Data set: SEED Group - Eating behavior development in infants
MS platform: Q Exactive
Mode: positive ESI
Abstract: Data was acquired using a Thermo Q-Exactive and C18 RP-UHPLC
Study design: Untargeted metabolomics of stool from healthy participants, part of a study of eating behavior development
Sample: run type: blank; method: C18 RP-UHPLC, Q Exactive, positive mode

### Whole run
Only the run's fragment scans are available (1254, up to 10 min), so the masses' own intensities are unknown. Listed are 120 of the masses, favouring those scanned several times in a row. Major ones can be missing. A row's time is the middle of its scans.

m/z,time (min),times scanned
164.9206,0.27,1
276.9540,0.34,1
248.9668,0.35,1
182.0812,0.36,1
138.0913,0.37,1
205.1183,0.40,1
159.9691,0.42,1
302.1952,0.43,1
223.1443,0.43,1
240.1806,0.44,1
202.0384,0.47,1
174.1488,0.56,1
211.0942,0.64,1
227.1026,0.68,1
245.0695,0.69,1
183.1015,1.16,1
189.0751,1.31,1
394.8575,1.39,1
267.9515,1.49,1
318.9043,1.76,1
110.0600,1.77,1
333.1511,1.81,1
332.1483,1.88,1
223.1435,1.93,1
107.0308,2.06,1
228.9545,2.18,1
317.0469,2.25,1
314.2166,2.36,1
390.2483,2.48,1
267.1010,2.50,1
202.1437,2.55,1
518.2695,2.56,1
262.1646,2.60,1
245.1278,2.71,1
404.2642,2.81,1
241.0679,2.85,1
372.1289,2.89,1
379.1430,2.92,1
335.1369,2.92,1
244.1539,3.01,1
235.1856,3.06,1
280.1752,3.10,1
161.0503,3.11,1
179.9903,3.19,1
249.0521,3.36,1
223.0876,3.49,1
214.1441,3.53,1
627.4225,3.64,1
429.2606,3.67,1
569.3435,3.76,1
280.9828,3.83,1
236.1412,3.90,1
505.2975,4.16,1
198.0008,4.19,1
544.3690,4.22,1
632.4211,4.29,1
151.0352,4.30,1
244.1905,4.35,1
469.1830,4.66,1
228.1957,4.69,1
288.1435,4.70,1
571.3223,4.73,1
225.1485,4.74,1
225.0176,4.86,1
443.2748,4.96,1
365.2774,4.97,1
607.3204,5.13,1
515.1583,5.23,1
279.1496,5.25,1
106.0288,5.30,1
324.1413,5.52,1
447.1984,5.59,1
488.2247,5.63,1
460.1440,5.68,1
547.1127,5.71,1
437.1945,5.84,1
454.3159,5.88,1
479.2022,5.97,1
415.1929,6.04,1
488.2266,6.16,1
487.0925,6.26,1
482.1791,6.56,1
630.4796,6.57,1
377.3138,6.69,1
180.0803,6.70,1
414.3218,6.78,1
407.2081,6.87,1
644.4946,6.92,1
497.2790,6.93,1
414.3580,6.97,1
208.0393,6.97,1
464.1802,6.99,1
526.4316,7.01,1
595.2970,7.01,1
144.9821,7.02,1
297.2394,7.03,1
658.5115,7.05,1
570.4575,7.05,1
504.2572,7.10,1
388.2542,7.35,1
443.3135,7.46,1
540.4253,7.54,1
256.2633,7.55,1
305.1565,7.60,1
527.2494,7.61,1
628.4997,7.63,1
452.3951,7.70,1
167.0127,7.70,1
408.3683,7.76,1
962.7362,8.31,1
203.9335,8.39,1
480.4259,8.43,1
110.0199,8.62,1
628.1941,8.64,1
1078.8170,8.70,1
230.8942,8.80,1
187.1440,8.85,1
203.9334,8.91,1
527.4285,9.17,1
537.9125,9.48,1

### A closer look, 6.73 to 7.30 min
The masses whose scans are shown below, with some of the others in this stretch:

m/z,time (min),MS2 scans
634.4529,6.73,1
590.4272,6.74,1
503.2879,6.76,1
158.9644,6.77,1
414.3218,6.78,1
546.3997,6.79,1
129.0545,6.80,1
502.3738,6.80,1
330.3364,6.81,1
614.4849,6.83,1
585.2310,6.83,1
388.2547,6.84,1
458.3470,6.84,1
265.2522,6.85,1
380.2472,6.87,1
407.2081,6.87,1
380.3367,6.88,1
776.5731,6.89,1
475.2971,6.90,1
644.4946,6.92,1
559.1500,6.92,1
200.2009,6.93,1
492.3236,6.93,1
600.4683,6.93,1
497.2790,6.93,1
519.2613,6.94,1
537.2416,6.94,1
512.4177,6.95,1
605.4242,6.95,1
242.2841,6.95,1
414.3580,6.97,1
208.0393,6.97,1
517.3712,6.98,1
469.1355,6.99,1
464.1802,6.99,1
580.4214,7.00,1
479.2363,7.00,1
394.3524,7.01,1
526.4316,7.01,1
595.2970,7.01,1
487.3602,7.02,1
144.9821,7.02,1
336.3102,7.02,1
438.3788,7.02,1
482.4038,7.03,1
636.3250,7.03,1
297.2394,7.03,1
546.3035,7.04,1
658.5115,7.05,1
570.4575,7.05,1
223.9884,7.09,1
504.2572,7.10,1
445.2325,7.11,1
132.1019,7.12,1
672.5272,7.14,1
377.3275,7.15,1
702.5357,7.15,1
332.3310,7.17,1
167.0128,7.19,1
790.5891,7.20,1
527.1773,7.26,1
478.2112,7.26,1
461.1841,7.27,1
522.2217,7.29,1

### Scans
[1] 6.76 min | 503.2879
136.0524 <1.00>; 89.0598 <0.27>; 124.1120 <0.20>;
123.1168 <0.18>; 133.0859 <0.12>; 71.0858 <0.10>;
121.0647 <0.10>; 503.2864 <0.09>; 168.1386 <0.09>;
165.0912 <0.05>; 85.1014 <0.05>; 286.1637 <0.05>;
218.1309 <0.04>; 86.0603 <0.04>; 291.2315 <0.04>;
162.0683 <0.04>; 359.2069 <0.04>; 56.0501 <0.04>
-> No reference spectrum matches. No confident formula. Fragments with one fitting formula: 168.1386 C10H18NO+, 124.1120 C8H14N+, 123.1168 C9H15+, 89.0598 C4H9O2+, 85.1014 C6H13+, 71.0858 C5H11+. Commonly read as 89.0598 (polyethylene glycol unit), though other structures fit.

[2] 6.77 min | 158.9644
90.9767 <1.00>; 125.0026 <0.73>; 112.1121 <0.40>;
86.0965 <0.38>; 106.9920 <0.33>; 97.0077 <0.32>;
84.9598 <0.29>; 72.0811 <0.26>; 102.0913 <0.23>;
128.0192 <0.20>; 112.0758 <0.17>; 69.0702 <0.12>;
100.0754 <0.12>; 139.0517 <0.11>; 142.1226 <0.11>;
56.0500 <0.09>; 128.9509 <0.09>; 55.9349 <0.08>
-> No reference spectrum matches. No confident formula.

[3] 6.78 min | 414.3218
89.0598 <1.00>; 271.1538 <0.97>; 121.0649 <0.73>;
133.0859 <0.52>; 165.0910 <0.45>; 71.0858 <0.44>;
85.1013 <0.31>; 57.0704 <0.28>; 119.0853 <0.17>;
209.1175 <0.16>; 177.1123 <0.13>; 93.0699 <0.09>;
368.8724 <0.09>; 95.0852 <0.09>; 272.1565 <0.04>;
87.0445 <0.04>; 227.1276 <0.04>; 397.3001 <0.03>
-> Tentatively nonoxynol 4, CCCCCCCCCc1ccc(OCCOCCOCCOCCO)cc1 or a related isomer (C23H40O5, [M+NH4]+). Confidence 0.51.
Annotated peaks:
  271.1538: C14H23O5+
  209.1175: C12H17O3+
  165.0910: C10H13O2+
  121.0649: C8H9O+
  119.0853: C9H11+
  95.0852: C7H11+
  93.0699: C7H9+
  85.1013: C6H13+
  71.0858: C5H11+
  57.0704: C4H9+

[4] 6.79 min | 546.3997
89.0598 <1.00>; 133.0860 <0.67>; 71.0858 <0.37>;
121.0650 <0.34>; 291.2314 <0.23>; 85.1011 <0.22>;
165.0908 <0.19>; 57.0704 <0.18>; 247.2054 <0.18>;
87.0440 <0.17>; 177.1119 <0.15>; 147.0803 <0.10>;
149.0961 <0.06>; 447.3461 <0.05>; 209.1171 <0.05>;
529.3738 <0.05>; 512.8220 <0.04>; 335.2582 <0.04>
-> [M+NH4]+ of C29H52O8; best candidate, uncertain: CCCCCCCCCc1ccc(OCCOCCOCCOCCOCCOCCOCCO)cc1. Confidence 0.55. Likely class: Phenol ethers.
Annotated peaks:
  529.3738: C29H53O8+ loss of NH3
  447.3461: C28H47O4+
  291.2314: C19H31O2+
  247.2054: C17H27O+
  209.1171: C12H17O3+
  165.0908: C10H13O2+
  149.0961: C10H13O+
  147.0803: C10H11O+
  121.0650: C8H9O+
  87.0440: C4H7O2+
  85.1011: C6H13+
  71.0858: C5H11+
  57.0704: C4H9+
Ranked candidates for C29H52O8 [M+NH4]+:
  CCCCCCCCCc1ccc(OCCOCCOCCOCCOCCOCCOCCO)cc1: 0.55
  CCCCCCC(C)(C)c1ccc(OCCOCCOCCOCCOCCOCCOCCO)cc1: 0.09
  CCC(C)CCC(CC)c1ccc(OCCOCCOCCOCCOCCOCCOCCO)cc1: 0.04
  other: 0.32

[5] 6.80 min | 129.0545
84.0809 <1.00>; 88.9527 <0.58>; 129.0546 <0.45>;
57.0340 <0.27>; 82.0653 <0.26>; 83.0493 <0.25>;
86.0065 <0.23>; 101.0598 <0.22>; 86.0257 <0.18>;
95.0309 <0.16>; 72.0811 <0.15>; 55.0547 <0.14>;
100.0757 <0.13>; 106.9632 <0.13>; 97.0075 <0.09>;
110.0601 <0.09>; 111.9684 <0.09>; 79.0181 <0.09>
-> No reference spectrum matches. No confident formula. Mass differences fit CO to 101.0598, CH2O2 to 83.0493, C2H2O3 to 55.0547. Fragments with one fitting formula: 101.0598 C5H9O2+, 83.0493 C5H7O+, 57.0340 C3H5O+, 55.0547 C4H7+.

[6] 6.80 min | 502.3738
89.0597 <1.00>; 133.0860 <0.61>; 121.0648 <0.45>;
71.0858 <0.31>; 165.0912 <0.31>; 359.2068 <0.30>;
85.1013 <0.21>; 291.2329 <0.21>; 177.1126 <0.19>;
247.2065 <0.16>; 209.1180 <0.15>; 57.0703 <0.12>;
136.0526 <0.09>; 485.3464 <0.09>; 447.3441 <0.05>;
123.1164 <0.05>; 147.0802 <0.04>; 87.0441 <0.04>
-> Composition C27H52NO7+; not identified further. Confidence 1.00.
Annotated peaks:
  485.3464: C27H49O7+ loss of NH3
  359.2068: C18H31O7+
  247.2065: C17H27O+
  209.1180: C12H17O3+
  165.0912: C10H13O2+
  147.0802: C10H11O+
  123.1164: C9H15+
  121.0648: C8H9O+
  85.1013: C6H13+
  71.0858: C5H11+
  57.0703: C4H9+

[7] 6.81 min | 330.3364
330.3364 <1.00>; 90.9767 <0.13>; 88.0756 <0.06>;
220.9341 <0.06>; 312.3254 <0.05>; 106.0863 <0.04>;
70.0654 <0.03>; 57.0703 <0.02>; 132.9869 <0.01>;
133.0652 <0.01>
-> Composition C20H44NO2+; not identified further. Confidence 0.98.
Annotated peaks:
  330.3364: C20H44NO2+ precursor
  312.3254: C20H42NO+ loss of H2O
  57.0703: C4H9+

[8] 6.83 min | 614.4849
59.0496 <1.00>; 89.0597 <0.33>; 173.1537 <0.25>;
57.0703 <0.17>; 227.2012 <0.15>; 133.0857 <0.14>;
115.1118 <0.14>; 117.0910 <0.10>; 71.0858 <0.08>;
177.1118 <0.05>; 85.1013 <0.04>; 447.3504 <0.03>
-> Tentatively CCCCCCCCCCCCCOCCOCCOCCOCCOCCOCCOCCOCCOCCO or a related isomer (C31H64O10, [M+NH4]+). Confidence 0.52. Likely class: Organooxygen compounds.
Annotated peaks:
  227.2012: C14H27O2+
  177.1118: C8H17O4+
  173.1537: C10H21O2+
  133.0857: C6H13O3+
  117.0910: C6H13O2+
  115.1118: C7H15O+
  89.0597: C4H9O2+
  71.0858: C5H11+
  59.0496: C3H7O+
  57.0703: C4H9+
Ranked candidates for C31H64O10 [M+NH4]+:
  CCCCCCCCCCCCCOCCOCCOCCOCCOCCOCCOCCOCCOCCO: 0.09
  CCCCCCCCCCOCC(C)OCC(C)OCC(C)OCCOCCOCCOCCOCCOCCO: 0.07
  CCCCCCCOCC(C)OCC(C)OCC(C)OCC(C)OCC(C)OCC(C)OCCOCCOCCO (in silico): 0.05
  other: 0.79

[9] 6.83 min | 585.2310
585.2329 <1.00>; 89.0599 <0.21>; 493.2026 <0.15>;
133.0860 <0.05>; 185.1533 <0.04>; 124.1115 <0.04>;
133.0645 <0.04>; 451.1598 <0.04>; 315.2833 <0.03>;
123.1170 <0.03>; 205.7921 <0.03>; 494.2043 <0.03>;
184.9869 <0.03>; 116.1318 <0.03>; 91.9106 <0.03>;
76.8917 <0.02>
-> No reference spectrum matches. No confident formula. Fragments with one fitting formula: 133.0860 C6H13O3+, 124.1115 C8H14N+, 123.1170 C9H15+, 89.0599 C4H9O2+. Commonly read as 133.0860 (polyethylene glycol unit), 89.0599 (polyethylene glycol unit), though other structures fit.

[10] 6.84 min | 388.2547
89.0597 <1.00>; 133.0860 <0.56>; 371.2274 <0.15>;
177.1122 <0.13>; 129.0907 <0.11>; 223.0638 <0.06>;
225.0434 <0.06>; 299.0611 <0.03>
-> [M+NH4]+ of C16H34O9, probably Octaethylene glycol, OCCOCCOCCOCCOCCOCCOCCOCCO. Confidence 0.88.
Annotated peaks:
  371.2274: C16H35O9+ loss of NH3
  177.1122: C8H17O4+
  133.0860: C6H13O3+
  129.0907: C7H13O2+
  89.0597: C4H9O2+
Ranked candidates for C16H34O9 [M+NH4]+:
  Octaethylene glycol, OCCOCCOCCOCCOCCOCCOCCOCCO: 0.88
  other: 0.12

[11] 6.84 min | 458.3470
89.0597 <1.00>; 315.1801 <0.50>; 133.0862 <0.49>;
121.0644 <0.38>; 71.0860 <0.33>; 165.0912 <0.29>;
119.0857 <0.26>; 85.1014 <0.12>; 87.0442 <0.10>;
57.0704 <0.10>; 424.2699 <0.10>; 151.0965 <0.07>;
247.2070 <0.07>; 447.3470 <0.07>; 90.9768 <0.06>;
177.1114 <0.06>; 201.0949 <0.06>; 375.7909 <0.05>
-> Tentatively CCCCCCCCCc1ccc(OCCOCCOCCOCCOCCO)cc1 or a related isomer (C25H44O6, [M+NH4]+). Confidence 0.51.
Annotated peaks:
  315.1801: C16H27O6+
  247.2070: C17H27O+
  165.0912: C10H13O2+
  151.0965: C6H15O4+
  121.0644: C8H9O+
  119.0857: C9H11+
  87.0442: C4H7O2+
  85.1014: C6H13+
  71.0860: C5H11+
  57.0704: C4H9+
Ranked candidates for C25H44O6 [M+NH4]+:
  CCCCCCCCCc1ccc(OCCOCCOCCOCCOCCO)cc1: 0.17
  CCCCCCC(C)(C)c1ccc(OCCOCCOCCOCCOCCO)cc1: 0.13
  other: 0.70

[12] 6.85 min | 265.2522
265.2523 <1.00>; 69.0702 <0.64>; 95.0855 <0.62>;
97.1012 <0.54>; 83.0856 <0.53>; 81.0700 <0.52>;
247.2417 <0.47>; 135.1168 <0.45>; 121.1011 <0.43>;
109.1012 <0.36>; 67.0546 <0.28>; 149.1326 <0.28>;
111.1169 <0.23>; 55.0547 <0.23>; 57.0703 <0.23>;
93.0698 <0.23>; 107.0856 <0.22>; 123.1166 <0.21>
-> Composition C18H33O+; not identified further. Confidence 1.00. Likely class: Fatty Acyls.
Annotated peaks:
  265.2523: C18H33O+ precursor
  247.2417: C18H31+ loss of H2O
  149.1326: C11H17+
  135.1168: C10H15+
  123.1166: C9H15+
  121.1011: C9H13+
  111.1169: C8H15+
  109.1012: C8H13+
  107.0856: C8H11+
  97.1012: C7H13+
  95.0855: C7H11+
  93.0698: C7H9+
  83.0856: C6H11+
  81.0700: C6H9+
  69.0702: C5H9+
  67.0546: C5H7+
  57.0703: C4H9+
  55.0547: C4H7+

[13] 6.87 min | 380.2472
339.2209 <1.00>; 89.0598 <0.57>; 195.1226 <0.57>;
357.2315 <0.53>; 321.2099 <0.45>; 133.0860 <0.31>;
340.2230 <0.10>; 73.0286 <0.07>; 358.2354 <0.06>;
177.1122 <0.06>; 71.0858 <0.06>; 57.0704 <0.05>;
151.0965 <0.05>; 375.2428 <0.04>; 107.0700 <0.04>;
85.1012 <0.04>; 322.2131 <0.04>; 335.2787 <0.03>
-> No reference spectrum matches. Ranked ion formulas (unconfirmed): C18H38NO5S+ 0.54. Top candidate: [M+H]+ of C18H37NO5S. Under C18H38NO5S+: fragments: 339.2209 C16H35O5S+, 321.2099 C16H33O4S+, 195.1226 C8H19O5+, 151.0965 C6H15O4+, 107.0700 C4H11O3+, 85.1012 C6H13+, 73.0286 C3H5O2+, 71.0858 C5H11+, 57.0704 C4H9+.

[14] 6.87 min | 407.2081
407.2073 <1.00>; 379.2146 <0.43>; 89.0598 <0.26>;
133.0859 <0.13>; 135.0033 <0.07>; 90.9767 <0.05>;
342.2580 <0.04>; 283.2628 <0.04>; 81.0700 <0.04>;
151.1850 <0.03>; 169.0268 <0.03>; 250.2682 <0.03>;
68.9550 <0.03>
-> Ion formula probably C23H27N4O3+. This scan alone may not settle the call. Confidence 0.72.
Annotated peaks:
  407.2073: C23H27N4O3+ precursor
  379.2146: C22H27N4O2+ loss of CO
  81.0700: C6H9+

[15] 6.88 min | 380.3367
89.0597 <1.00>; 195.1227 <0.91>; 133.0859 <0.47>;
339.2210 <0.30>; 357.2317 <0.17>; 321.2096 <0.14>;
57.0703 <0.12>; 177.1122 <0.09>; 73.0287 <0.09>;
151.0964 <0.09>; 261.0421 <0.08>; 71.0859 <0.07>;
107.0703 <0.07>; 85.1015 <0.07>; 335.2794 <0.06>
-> Tentatively 3,6,9,12-Tetraoxatetracosan-1-ol, CCCCCCCCCCCCOCCOCCOCCOCCO or a related isomer (C20H42O5, [M+NH4]+). Confidence 0.67. Likely class: Organooxygen compounds.
Annotated peaks:
  335.2794: C18H39O5+ loss of C2H7N
  195.1227: C8H19O5+
  151.0964: C6H15O4+
  107.0703: C4H11O3+
  85.1015: C6H13+
  73.0287: C3H5O2+
  71.0859: C5H11+
  57.0703: C4H9+

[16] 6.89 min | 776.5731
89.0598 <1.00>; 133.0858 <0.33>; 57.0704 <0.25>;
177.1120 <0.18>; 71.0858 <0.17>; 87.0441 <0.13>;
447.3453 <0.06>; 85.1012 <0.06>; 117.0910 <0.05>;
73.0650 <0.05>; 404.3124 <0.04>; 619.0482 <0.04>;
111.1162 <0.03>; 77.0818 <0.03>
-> C38H82NO14+; most likely C38H78O14 as [M+NH4]+. No structure assigned. Confidence 0.92. Likely class: Organooxygen compounds.
Annotated peaks:
  177.1120: C8H17O4+
  133.0858: C6H13O3+
  117.0910: C6H13O2+
  89.0598: C4H9O2+
  87.0441: C4H7O2+
  85.1012: C6H13+
  73.0650: C4H9O+
  71.0858: C5H11+
  57.0704: C4H9+
Ranked candidates for C38H78O14 [M+NH4]+:
  CCCCCCCCCCCCOCCOCCOCCOCCOCCOCCOCCOCCOCCOCCOCCOCCOCCO: 0.47
  other: 0.53

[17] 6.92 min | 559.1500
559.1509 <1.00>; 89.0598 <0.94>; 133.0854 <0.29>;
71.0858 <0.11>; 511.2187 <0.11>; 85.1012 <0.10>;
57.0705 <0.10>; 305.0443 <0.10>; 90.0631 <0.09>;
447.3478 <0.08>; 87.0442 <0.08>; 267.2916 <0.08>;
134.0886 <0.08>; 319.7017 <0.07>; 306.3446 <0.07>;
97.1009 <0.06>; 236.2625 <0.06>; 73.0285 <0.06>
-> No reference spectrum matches. Ranked ion formulas (unconfirmed): C20H31O18+ 0.83. Top candidate: [M+H]+ of C20H30O18. Under C20H31O18+: assigned product ions: 133.0854 C6H13O3+, 97.1009 C7H13+, 89.0598 C4H9O2+, 87.0442 C4H7O2+, 85.1012 C6H13+, 73.0285 C3H5O2+, 71.0858 C5H11+, 57.0705 C4H9+.

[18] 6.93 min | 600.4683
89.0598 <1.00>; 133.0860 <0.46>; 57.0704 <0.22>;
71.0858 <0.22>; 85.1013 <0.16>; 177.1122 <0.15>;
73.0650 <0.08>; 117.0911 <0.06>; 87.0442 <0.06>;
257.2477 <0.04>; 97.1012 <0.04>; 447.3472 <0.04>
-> Putatively Polidocanol (C30H62O10, [M+NH4]+): CCCCCCCCCCCCOCCOCCOCCOCCOCCOCCOCCOCCOCCO Branching and double-bond position are not determined by this spectrum. Compound class: Organic oxygen compounds / Organooxygen compounds.
Annotated peaks:
  257.2477: C16H33O2+
  177.1122: C8H17O4+
  133.0860: C6H13O3+
  117.0911: C6H13O2+
  97.1012: C7H13+
  89.0598: C4H9O2+
  87.0442: C4H7O2+
  85.1013: C6H13+
  73.0650: C4H9O+
  71.0858: C5H11+
  57.0704: C4H9+

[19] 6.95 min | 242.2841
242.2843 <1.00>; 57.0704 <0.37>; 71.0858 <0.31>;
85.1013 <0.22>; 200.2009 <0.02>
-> Composition C16H36N+; not identified further. Confidence 1.00. Likely class: Organonitrogen compounds.
Annotated peaks:
  242.2843: C16H36N+ precursor
  85.1013: C6H13+
  71.0858: C5H11+
  57.0704: C4H9+

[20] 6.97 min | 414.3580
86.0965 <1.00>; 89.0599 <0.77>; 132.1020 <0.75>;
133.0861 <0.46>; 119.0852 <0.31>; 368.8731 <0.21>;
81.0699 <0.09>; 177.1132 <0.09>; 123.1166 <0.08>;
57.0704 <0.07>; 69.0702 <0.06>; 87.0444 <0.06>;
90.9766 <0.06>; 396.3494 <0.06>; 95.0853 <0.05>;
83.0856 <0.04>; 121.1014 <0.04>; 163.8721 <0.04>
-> Composition C24H48NO4+; not identified further. Confidence 1.00. Likely class: Carboxylic acids and derivatives.
Annotated peaks:
  396.3494: C24H46NO3+ loss of H2O
  132.1020: C6H14NO2+
  123.1166: C9H15+
  121.1014: C9H13+
  119.0852: C9H11+
  95.0853: C7H11+
  87.0444: C4H7O2+
  86.0965: C5H12N+
  83.0856: C6H11+
  81.0699: C6H9+
  69.0702: C5H9+
  57.0704: C4H9+

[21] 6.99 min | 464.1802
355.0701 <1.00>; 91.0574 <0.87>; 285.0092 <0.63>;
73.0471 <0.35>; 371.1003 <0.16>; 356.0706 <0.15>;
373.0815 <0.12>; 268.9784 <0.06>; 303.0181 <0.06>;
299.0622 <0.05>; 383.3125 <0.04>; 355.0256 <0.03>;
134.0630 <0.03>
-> Likely siloxane background ion. Confidence 0.95.

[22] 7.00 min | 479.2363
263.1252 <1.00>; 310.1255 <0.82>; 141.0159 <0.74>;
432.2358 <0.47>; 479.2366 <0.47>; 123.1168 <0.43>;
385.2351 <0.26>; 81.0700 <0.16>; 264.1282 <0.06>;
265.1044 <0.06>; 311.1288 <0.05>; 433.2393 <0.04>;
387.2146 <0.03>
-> C22H36N2NaO8+; most likely C22H36N2O8 as [M+Na]+. No structure assigned. Confidence 0.93. Likely class: Prenol lipids.
Annotated peaks:
  479.2366: C22H36N2NaO8+ precursor
  385.2351: C19H33N2O6+ loss of C3H3NaO2
  310.1255: C13H21NNaO6+
  141.0159: C4H6NaO4+
  123.1168: C9H15+
  81.0700: C6H9+

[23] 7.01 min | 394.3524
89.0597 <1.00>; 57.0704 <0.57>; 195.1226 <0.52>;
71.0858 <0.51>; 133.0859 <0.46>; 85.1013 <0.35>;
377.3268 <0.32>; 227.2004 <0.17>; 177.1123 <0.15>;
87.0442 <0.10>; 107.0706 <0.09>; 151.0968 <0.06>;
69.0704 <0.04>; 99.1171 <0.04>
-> C21H48NO5+; most likely C21H44O5 as [M+NH4]+. No structure assigned. Confidence 0.98. Likely class: Organooxygen compounds.
Annotated peaks:
  377.3268: C21H45O5+ loss of NH3
  195.1226: C8H19O5+
  151.0968: C6H15O4+
  107.0706: C4H11O3+
  87.0442: C4H7O2+
  85.1013: C6H13+
  71.0858: C5H11+
  57.0704: C4H9+

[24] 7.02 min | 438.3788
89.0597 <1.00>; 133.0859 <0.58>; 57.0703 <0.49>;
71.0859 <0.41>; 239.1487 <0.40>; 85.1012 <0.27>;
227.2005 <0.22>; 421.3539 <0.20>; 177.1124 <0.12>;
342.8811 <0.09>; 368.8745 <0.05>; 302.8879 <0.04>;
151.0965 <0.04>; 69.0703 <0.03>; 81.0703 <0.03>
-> C23H52NO6+; most likely C23H48O6 as [M+NH4]+. No structure assigned. Confidence 0.97. Likely class: Organooxygen compounds.
Annotated peaks:
  421.3539: C23H49O6+ loss of NH3
  239.1487: C10H23O6+
  227.2005: C14H27O2+
  85.1012: C6H13+
  71.0859: C5H11+
  57.0703: C4H9+

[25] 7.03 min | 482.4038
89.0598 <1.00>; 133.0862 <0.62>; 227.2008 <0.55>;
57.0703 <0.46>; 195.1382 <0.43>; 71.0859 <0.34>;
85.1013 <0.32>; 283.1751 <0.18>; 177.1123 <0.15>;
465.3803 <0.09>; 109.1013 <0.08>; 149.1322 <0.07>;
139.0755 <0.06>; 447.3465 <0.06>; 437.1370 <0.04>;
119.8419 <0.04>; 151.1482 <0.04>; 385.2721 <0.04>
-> C25H56NO7+; most likely C25H52O7 as [M+NH4]+. No structure assigned. Confidence 0.95. Likely class: Organooxygen compounds.
Annotated peaks:
  465.3803: C25H53O7+ loss of NH3
  283.1751: C12H27O7+
  227.2008: C14H27O2+
  195.1382: C12H19O2+
  149.1322: C11H17+
  139.0755: C8H11O2+
  109.1013: C8H13+
  85.1013: C6H13+
  71.0859: C5H11+
  57.0703: C4H9+
Ranked candidates for C25H52O7 [M+NH4]+:
  CCCCCCCCCCCCCOCCOCCOCCOCCOCCOCCO: 0.48
  other: 0.52

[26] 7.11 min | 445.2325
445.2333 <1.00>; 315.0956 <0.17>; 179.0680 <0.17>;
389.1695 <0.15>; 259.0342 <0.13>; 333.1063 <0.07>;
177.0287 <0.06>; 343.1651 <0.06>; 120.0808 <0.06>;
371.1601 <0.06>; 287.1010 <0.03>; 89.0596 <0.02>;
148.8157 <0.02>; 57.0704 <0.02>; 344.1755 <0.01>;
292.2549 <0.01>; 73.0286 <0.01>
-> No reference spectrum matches. No confident formula. Mass differences fit C4H8 to 389.1695. Fragments with one fitting formula: 120.0808 C8H10N+, 89.0596 C4H9O2+, 73.0286 C3H5O2+, 57.0704 C4H9+. Commonly read as 120.0808 (phenylalanine immonium), though other structures fit.

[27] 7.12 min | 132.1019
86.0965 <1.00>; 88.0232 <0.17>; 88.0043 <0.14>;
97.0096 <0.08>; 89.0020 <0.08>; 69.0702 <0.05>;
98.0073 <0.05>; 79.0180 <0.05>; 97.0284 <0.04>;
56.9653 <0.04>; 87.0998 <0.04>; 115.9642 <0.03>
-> C6H14NO2+; most likely C6H13NO2 as [M+H]+. No structure assigned. Confidence 0.98.
Annotated peaks:
  86.0965: C5H12N+ loss of CH2O2
  69.0702: C5H9+ loss of CH5NO2
Ranked candidates for C6H13NO2 [M+H]+:
  Leucine, CC(C)CC(N)C(=O)O: 0.50
  Isoleucine, CCC(C)C(N)C(=O)O: 0.08
  Norleucine, CCCCC(N)C(=O)O: 0.03
  other: 0.39

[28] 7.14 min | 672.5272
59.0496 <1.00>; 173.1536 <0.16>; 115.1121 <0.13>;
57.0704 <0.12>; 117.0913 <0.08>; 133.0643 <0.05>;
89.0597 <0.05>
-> C34H74NO11+; most likely C34H70O11 as [M+NH4]+. No structure assigned. Confidence 0.97. Likely class: Organooxygen compounds.
Annotated peaks:
  173.1536: C10H21O2+
  133.0643: C9H9O+
  117.0913: C6H13O2+
  115.1121: C7H15O+
  89.0597: C4H9O2+
  59.0496: C3H7O+
  57.0704: C4H9+
Ranked candidates for C34H70O11 [M+NH4]+:
  CCCCOC(C)COC(C)COC(C)COC(C)COC(C)COC(C)COC(C)COC(C)COC(C)COC(C)CO: 0.20
  CCCCOCC(C)OCC(C)OCC(C)OCC(C)OCC(C)OCC(C)OCC(C)OCC(C)OCC(C)OCC(C)O (in silico): 0.18
  other: 0.62

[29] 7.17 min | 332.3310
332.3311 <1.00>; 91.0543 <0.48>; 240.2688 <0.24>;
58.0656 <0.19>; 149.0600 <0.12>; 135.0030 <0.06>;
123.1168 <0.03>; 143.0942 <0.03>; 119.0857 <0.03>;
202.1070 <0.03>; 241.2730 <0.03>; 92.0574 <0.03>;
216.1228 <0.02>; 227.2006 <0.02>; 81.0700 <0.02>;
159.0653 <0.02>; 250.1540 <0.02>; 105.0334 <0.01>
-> Benzyl-dimethyl-tetradecylammonium, CCCCCCCCCCCCCC[N+](C)(C)Cc1ccccc1 or a close isomer (C23H42N, [M]+). Confidence 0.93. Likely class: Benzene and substituted derivatives.
Annotated peaks:
  332.3311: C23H42N+ precursor
  240.2688: C16H34N+ loss of C7H8
  123.1168: C9H15+
  119.0857: C9H11+
  91.0543: C7H7+
  81.0700: C6H9+
  58.0656: C3H8N+

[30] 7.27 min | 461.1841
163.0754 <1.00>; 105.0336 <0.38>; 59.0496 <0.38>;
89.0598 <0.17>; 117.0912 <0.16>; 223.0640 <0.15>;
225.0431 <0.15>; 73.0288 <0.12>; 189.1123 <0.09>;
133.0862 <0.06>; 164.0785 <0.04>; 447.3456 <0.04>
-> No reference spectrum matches. Ranked ion formulas (unconfirmed): C21H33O9S+ 0.52. Under C21H33O9S+: assigned ions: 225.0431 C7H13O6S+, 223.0640 C8H15O5S+, 189.1123 C9H17O4+, 163.0754 C10H11O2+, 133.0862 C6H13O3+, 117.0912 C6H13O2+, 105.0336 C7H5O+, 89.0598 C4H9O2+, 73.0288 C3H5O2+, 59.0496 C3H7O+.

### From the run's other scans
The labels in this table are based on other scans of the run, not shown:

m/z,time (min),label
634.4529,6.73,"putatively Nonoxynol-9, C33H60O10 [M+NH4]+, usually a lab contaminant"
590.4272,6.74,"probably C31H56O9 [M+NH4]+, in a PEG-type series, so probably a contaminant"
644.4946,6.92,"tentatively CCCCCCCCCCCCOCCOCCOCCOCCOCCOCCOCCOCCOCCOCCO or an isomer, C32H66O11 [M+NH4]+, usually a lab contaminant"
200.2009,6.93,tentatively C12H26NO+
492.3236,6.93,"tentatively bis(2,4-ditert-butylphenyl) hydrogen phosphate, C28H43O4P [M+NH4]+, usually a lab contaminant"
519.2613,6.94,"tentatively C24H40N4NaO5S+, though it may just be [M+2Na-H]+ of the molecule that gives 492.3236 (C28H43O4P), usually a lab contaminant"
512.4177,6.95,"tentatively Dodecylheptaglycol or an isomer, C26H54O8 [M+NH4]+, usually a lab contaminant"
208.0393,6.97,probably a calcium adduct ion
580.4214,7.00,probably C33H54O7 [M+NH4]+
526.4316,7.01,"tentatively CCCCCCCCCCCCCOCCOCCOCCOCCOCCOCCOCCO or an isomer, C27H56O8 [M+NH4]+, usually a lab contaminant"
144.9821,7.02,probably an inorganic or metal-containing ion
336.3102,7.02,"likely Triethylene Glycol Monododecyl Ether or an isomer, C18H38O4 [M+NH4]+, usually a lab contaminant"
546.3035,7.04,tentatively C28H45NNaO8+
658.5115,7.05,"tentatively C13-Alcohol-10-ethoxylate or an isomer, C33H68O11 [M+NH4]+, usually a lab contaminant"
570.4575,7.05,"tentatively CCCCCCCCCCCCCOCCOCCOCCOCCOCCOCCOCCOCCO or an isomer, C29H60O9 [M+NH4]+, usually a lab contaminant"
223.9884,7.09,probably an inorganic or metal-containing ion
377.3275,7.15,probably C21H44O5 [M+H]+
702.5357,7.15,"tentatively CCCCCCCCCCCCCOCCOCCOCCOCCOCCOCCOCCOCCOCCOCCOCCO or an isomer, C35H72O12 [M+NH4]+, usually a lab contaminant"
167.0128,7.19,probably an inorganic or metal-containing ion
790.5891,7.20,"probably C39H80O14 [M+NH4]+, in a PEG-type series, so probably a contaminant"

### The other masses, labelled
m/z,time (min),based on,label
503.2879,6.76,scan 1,unlabelled
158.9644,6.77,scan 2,unlabelled
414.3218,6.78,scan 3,"tentatively nonoxynol 4 or an isomer, C23H40O5 [M+NH4]+, usually a lab contaminant"
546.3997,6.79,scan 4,"tentatively CCCCCCCCCc1ccc(OCCOCCOCCOCCOCCOCCOCCO)cc1, C29H52O8 [M+NH4]+, usually a lab contaminant"
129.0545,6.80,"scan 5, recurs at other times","unlabelled (perhaps background, or a peak's tail)"
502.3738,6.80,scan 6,"C27H52NO7+, in a PEG-type series, so probably a contaminant"
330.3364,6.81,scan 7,C20H44NO2+
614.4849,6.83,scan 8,"tentatively CCCCCCCCCCCCCOCCOCCOCCOCCOCCOCCOCCOCCOCCO or an isomer, C31H64O10 [M+NH4]+, usually a lab contaminant"
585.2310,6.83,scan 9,unlabelled
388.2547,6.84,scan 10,"likely Octaethylene glycol, C16H34O9 [M+NH4]+, usually a lab contaminant"
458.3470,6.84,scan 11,"tentatively CCCCCCCCCc1ccc(OCCOCCOCCOCCOCCO)cc1 or an isomer, C25H44O6 [M+NH4]+, usually a lab contaminant"
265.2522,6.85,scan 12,C18H33O+
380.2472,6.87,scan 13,unlabelled
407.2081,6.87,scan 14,tentatively C23H27N4O3+
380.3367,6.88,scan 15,"tentatively 3,6,9,12-Tetraoxatetracosan-1-ol or an isomer, C20H42O5 [M+NH4]+, usually a lab contaminant"
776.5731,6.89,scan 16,probably C38H78O14 [M+NH4]+
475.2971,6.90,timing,"probably [M+H]+ of the molecule that gives 492.3236 (C28H43O4P), usually a lab contaminant"
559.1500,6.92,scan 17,unlabelled
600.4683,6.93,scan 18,"putatively Polidocanol or an isomer, C30H62O10 [M+NH4]+, usually a lab contaminant"
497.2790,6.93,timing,"probably [M+Na]+ of the molecule that gives 492.3236 (C28H43O4P), usually a lab contaminant"
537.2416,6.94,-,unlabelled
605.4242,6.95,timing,"probably [M+Na]+ of the molecule that gives 600.4683 (putatively Polidocanol or an isomer), usually a lab contaminant"
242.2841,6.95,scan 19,C16H36N+
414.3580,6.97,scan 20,C24H48NO4+
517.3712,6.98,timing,"probably [M+Na]+ of the molecule that gives 512.4177 (tentatively Dodecylheptaglycol or an isomer), usually a lab contaminant"
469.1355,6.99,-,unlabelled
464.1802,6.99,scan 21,probably a siloxane background ion
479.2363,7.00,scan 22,probably C22H36N2O8 [M+Na]+
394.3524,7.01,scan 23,"probably C21H44O5 [M+NH4]+, in a PEG-type series, so probably a contaminant"
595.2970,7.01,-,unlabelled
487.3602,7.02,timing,"probably [M+Na]+ of the molecule that gives 482.4038 (C25H52O7), in a PEG-type series, so probably a contaminant"
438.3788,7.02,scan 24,"probably C23H48O6 [M+NH4]+, in a PEG-type series, so probably a contaminant"
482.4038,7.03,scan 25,"probably C25H52O7 [M+NH4]+, in a PEG-type series, so probably a contaminant"
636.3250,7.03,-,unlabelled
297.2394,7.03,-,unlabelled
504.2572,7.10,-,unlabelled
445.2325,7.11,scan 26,unlabelled
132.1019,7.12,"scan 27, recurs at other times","probably C6H13NO2 [M+H]+ (perhaps background, or a peak's tail)"
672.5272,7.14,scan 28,probably C34H70O11 [M+NH4]+
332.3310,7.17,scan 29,"Benzyl-dimethyl-tetradecylammonium or an isomer, C23H42N [M]+, usually a lab contaminant"
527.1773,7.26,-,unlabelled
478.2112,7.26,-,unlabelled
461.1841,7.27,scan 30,unlabelled
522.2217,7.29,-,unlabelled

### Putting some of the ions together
- At 6.93 min, 3 masses probably come from one molecule, tentatively bis(2,4-ditert-butylphenyl) hydrogen phosphate (C28H43O4P), usually a lab contaminant: 492.3236 [M+NH4]+, 475.2971 [M+H]+ and 497.2790 [M+Na]+.
- At 6.93 min, 2 masses probably come from one molecule, putatively Polidocanol or an isomer (C30H62O10), usually a lab contaminant: 600.4683 [M+NH4]+ and 605.4242 [M+Na]+.
- At 6.95 min, 2 masses probably come from one molecule, tentatively Dodecylheptaglycol or an isomer (C26H54O8), usually a lab contaminant: 512.4177 [M+NH4]+ and 517.3712 [M+Na]+.
- At 7.03 min, 2 masses probably come from one molecule, C25H52O7, in a PEG-type series, so probably a contaminant: 482.4038 [M+NH4]+ and 487.3602 [M+Na]+.